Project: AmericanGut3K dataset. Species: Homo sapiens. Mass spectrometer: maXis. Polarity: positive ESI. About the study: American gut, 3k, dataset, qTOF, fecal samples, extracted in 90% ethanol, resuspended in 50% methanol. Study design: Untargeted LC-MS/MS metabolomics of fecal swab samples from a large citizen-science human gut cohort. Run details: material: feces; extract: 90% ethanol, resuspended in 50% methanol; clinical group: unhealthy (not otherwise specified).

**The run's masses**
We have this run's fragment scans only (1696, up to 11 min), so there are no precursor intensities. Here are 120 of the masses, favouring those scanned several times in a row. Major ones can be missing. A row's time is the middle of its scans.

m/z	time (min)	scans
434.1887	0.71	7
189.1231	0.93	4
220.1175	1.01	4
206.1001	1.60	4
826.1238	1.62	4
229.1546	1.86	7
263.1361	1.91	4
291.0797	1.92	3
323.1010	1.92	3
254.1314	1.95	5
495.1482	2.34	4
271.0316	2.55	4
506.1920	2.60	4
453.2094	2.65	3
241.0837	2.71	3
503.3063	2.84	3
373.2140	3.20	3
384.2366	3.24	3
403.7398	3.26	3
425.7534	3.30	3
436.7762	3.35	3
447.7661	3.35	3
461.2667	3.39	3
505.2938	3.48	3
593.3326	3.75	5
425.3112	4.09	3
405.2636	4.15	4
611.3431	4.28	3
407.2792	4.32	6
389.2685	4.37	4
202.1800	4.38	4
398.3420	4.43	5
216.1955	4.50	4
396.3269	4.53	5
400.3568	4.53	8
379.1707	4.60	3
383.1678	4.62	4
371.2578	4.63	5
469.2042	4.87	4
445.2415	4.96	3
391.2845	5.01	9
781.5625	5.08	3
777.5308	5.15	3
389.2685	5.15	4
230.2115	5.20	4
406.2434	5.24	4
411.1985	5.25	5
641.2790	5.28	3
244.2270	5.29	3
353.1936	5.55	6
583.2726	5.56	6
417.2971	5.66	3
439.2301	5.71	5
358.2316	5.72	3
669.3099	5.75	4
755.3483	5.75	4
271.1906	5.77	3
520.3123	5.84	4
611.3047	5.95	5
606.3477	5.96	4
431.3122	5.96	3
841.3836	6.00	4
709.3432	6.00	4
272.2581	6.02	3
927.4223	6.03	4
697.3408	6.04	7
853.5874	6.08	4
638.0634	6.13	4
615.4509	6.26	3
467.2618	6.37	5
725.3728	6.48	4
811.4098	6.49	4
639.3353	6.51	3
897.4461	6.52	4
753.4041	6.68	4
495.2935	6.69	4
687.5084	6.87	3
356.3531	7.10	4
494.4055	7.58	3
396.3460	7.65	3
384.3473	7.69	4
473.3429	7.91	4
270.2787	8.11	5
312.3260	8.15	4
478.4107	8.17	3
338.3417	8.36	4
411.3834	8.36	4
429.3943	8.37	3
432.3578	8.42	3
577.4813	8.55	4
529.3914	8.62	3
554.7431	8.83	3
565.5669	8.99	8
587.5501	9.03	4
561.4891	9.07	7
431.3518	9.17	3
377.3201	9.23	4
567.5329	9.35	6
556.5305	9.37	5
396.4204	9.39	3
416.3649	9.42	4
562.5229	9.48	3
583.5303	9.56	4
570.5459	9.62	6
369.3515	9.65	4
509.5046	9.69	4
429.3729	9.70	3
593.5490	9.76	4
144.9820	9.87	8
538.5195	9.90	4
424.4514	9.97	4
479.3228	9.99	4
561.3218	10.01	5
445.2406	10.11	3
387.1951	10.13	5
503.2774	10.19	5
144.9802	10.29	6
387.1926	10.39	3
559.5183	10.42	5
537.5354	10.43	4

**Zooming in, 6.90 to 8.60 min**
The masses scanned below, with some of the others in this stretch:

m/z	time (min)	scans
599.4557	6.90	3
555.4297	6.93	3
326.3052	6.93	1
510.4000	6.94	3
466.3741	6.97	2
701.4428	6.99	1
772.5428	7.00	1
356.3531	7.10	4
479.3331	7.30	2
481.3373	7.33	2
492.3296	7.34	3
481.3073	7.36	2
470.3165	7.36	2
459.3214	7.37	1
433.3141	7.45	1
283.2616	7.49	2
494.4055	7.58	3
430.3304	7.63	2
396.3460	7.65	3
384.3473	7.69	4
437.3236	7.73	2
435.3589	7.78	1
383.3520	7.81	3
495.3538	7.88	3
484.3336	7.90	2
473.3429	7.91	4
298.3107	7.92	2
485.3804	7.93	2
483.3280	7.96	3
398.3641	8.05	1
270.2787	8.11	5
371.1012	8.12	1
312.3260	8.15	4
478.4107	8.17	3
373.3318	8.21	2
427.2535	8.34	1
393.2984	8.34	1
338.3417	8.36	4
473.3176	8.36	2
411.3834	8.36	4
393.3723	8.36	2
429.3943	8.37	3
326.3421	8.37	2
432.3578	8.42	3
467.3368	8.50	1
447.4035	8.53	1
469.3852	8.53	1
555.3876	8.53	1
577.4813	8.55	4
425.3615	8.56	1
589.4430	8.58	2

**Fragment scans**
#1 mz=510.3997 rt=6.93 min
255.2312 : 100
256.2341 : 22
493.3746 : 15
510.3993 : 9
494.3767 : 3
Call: Tentative composition C26H56NO8+. The call may need more than this one scan. Confidence 0.55.
Annotated peaks:
- 255.2312 C16H31O2+
- 510.3993 C26H56NO8+ precursor

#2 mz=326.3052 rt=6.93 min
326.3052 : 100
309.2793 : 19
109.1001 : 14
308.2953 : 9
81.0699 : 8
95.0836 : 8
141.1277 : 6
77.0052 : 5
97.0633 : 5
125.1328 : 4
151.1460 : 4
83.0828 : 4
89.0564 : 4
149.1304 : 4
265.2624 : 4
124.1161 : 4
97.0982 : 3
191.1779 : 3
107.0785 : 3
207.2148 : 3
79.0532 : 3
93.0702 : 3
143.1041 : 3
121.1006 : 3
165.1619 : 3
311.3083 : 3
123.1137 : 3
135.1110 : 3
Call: Ion formula C20H40NO2+; adduct and structure open.

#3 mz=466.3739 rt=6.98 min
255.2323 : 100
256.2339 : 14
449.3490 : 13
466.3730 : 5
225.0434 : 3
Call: Tentative composition C24H52NO7+. This scan alone may not settle the call.

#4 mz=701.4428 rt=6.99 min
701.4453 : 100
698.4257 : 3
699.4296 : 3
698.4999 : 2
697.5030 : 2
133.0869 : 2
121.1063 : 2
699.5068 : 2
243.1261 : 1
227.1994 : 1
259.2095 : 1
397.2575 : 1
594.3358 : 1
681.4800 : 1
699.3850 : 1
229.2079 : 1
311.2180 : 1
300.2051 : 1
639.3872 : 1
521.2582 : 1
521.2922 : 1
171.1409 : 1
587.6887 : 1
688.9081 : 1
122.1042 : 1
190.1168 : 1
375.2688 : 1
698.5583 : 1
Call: Tentative composition C35H66NaO12+. This ion alone may not settle the call.

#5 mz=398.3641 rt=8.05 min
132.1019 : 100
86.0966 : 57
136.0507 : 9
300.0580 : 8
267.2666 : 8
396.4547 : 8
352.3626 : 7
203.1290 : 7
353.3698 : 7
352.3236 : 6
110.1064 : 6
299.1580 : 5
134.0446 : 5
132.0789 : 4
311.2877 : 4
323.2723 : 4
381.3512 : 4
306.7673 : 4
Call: Tentatively 4-methyl-2-(octadecanoylamino)pentanoic acid, CCCCCCCCCCCCCCCCCC(=O)NC(CC(C)C)C(=O)O or a related isomer (C24H47NO3, [M+H]+). This scan alone may not settle the call. Confidence 0.57.
Possible structures for C24H47NO3 [M+H]+ (probability):
- 4-methyl-2-(octadecanoylamino)pentanoic acid, CCCCCCCCCCCCCCCCCC(=O)NC(CC(C)C)C(=O)O: 0.19
- not listed: 0.81
Annotated peaks:
- 86.0966 C5H12N+
- 132.1019 C6H14NO2+
- 267.2666 C18H35O+

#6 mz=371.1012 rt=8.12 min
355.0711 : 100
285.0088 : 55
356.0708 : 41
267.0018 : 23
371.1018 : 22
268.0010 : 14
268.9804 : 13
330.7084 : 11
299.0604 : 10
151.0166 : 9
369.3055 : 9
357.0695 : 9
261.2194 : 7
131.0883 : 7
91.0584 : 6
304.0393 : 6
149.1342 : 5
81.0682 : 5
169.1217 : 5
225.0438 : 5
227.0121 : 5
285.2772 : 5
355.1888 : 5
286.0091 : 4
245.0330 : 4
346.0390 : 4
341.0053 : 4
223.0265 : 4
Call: Reads as siloxane background ion. Confidence 0.95.

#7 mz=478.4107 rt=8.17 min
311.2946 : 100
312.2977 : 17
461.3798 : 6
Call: Ion formula C26H56NO6+; adduct and structure open. Some main peaks are unassigned, so the spectrum may be mixed.

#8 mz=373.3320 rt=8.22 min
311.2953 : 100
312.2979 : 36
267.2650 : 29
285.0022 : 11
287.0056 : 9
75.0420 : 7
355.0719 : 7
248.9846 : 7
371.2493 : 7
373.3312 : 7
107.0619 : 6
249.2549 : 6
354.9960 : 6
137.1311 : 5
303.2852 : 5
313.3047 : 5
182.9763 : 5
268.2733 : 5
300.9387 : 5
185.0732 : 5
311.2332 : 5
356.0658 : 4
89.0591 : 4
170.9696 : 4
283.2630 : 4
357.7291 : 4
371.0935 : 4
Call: Ion formula C22H45O4+; adduct and structure open. This scan alone may not settle the call.

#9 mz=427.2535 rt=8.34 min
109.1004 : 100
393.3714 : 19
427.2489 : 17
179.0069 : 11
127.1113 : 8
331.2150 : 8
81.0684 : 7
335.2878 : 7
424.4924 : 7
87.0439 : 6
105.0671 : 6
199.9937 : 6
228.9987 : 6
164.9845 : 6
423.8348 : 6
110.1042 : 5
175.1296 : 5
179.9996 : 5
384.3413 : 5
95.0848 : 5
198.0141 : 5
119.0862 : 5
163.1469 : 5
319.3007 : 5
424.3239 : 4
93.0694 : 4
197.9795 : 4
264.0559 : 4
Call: Tentative composition C19H39O10+. Confidence 0.56.
Possible structures for C19H38O10 [M+H]+ (probability):
- CCC(CC(O)CC(C)OC(C)=O)OC(CO)COC(CO)COC(CO)CO: 0.22
- CCC(CC(O)CC(C)OC(C)=O)OCC(CO)OCC(O)COCC(O)CO: 0.09
- 19-hydroperoxyperoxyperoxyperoxynonadecanoic acid, O=C(O)CCCCCCCCCCCCCCCCCCOOOOOOOO: 0.04
- not listed: 0.65
Annotated peaks:
- 87.0439 C4H7O2+
- 93.0694 C7H9+
- 95.0848 C7H11+
- 109.1004 C8H13+
- 127.1113 C8H15O+
- 163.1469 C12H19+
- 427.2489 C19H39O10+ precursor

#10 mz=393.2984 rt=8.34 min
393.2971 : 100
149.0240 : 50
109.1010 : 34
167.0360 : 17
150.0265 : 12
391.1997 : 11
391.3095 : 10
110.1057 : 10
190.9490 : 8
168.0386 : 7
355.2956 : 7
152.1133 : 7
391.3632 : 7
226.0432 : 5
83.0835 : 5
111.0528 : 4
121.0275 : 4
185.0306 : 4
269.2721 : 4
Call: Tentative composition C24H41O4+. This scan alone may not settle the call.

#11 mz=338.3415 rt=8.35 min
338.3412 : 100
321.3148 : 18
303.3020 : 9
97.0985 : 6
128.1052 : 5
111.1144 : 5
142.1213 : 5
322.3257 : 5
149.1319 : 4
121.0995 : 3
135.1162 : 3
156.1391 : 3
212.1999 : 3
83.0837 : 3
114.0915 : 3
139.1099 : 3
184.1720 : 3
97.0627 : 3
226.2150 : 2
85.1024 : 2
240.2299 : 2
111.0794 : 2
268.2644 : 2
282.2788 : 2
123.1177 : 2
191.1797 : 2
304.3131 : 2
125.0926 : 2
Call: Ion formula C22H44NO+; adduct and structure open. This scan alone may not settle the call.

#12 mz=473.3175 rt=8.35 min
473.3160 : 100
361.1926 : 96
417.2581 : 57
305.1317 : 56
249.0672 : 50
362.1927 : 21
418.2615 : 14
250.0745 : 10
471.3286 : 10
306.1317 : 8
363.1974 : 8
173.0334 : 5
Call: C29H46O3P+; most likely C29H45O3P as [M+H]+. No structure assigned.

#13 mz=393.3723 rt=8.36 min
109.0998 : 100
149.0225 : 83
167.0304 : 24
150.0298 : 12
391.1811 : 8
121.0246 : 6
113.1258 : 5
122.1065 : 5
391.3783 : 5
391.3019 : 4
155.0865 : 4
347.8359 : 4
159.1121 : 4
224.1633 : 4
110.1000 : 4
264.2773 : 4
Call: Tentative composition C26H49O2+. This scan alone may not settle the call.

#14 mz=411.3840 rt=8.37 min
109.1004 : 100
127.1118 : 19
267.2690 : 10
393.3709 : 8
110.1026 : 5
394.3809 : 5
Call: C26H51O3+; most likely C26H50O3 as [M+H]+. No structure assigned. This scan alone may not settle the call. Confidence 0.74.
Possible structures for C26H50O3 [M+H]+ (probability):
- 4-(oxolan-2-yl)butan-2-yl octadecanoate, CCCCCCCCCCCCCCCCCC(=O)OC(C)CCC1CCCO1: 0.13
- not listed: 0.87
Annotated peaks:
- 109.1004 C8H13+
- 127.1118 C8H15O+
- 393.3709 C26H49O2+ loss of H2O

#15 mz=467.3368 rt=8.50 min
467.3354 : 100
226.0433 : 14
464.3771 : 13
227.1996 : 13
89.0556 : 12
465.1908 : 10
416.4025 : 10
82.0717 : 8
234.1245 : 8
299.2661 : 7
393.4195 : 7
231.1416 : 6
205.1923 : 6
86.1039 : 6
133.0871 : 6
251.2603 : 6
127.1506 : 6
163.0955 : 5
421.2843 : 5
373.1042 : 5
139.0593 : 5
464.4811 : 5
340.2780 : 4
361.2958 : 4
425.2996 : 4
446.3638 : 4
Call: Tentative composition C27H47O6+. This scan alone may not settle the call.

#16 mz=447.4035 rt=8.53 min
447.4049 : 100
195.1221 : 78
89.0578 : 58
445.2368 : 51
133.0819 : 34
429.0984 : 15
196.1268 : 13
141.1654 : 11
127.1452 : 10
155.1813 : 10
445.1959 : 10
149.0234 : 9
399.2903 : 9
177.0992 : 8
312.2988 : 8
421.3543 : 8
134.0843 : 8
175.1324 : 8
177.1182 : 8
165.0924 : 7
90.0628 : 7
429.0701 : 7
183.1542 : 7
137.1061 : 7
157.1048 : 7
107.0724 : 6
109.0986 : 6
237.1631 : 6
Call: Ion formula C26H55O5+; adduct and structure open. This scan alone may not settle the call. Some main peaks are unassigned, so the spectrum may be mixed.

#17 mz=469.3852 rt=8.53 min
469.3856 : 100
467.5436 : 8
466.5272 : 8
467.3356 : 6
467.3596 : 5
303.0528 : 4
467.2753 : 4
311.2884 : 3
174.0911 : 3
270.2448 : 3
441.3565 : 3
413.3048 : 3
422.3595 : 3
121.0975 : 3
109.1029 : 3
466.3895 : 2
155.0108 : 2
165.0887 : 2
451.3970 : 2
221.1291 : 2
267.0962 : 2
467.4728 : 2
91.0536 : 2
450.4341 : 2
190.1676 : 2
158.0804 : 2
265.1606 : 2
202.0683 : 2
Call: By mass alone: 158.0804 C7H12NO3+, 91.0536 C7H7+. Often a marker: 91.0536 (benzyl or tropylium); isomers are possible.

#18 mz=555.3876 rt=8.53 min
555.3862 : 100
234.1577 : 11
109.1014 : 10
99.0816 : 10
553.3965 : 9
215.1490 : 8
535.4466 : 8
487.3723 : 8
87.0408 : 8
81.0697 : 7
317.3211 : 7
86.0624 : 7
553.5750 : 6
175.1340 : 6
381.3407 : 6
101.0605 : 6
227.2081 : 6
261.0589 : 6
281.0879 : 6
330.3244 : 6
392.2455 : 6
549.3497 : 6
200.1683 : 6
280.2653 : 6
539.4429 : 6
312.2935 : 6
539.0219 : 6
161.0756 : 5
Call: Ion formula C29H56NaO8+; adduct and structure open. This ion alone may not settle the call.

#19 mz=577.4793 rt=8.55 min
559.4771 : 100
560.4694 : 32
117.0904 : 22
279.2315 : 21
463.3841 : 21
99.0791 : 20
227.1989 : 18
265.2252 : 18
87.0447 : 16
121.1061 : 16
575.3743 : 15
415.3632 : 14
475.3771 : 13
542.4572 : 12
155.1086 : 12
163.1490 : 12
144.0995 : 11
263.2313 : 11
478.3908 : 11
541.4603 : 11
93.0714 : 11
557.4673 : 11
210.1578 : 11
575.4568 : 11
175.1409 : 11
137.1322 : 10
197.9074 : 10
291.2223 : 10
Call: By mass alone: 137.1322 C10H17+, 117.0904 C6H13O2+.

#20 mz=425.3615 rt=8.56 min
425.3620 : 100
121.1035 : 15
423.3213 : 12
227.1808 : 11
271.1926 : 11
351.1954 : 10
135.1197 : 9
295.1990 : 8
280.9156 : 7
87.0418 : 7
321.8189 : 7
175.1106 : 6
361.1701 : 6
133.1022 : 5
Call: Tentative composition C26H49O4+. This scan alone may not settle the call.

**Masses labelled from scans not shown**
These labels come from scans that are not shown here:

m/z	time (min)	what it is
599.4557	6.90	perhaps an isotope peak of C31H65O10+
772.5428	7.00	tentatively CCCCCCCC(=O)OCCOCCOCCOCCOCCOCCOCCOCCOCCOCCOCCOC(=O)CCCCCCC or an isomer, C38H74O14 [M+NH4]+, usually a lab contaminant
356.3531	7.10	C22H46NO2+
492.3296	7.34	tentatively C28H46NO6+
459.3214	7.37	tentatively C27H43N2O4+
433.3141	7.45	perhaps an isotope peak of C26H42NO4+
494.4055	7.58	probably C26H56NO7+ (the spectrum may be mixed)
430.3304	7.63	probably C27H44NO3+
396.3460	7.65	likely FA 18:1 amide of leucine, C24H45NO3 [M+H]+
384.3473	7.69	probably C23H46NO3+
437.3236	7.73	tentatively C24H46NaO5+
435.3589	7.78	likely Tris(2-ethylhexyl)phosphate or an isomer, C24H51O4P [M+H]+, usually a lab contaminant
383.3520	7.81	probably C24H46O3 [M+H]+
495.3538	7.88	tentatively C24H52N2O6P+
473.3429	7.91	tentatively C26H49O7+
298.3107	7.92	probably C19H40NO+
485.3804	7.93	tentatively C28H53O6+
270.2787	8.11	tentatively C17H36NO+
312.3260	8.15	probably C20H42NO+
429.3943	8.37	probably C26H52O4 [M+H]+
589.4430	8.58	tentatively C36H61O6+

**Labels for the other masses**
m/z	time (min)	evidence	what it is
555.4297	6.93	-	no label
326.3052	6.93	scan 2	probably C20H40NO2+
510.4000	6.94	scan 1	tentatively C26H56NO8+
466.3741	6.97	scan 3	tentatively C24H52NO7+
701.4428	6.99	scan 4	tentatively C35H66NaO12+
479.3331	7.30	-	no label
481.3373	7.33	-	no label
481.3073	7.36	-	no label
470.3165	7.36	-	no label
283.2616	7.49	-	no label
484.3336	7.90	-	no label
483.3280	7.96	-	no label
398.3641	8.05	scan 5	tentatively 4-methyl-2-(octadecanoylamino)pentanoic acid or an isomer, C24H47NO3 [M+H]+
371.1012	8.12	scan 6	probably a siloxane background ion
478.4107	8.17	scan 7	probably C26H56NO6+ (the spectrum may be mixed)
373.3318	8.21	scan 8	probably C22H45O4+
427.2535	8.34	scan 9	tentatively C19H39O10+
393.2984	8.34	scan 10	tentatively C24H41O4+
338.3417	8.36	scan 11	probably C22H44NO+
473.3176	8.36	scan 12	probably C29H45O3P [M+H]+
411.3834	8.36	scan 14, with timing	probably [M+H-H2O]+ of the molecule that gives 429.3943 (C26H52O4)
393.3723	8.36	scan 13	tentatively C26H49O2+
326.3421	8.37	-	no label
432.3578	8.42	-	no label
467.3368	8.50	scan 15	tentatively C27H47O6+
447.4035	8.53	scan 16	probably C26H55O5+ (the spectrum may be mixed)
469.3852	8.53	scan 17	no label
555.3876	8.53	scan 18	probably C29H56NaO8+
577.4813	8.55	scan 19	no label
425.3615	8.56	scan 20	tentatively C26H49O4+

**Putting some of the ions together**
- At 8.37 min, 2 masses probably come from one molecule, C26H52O4: 429.3943 [M+H]+ and 411.3834 [M+H-H2O]+.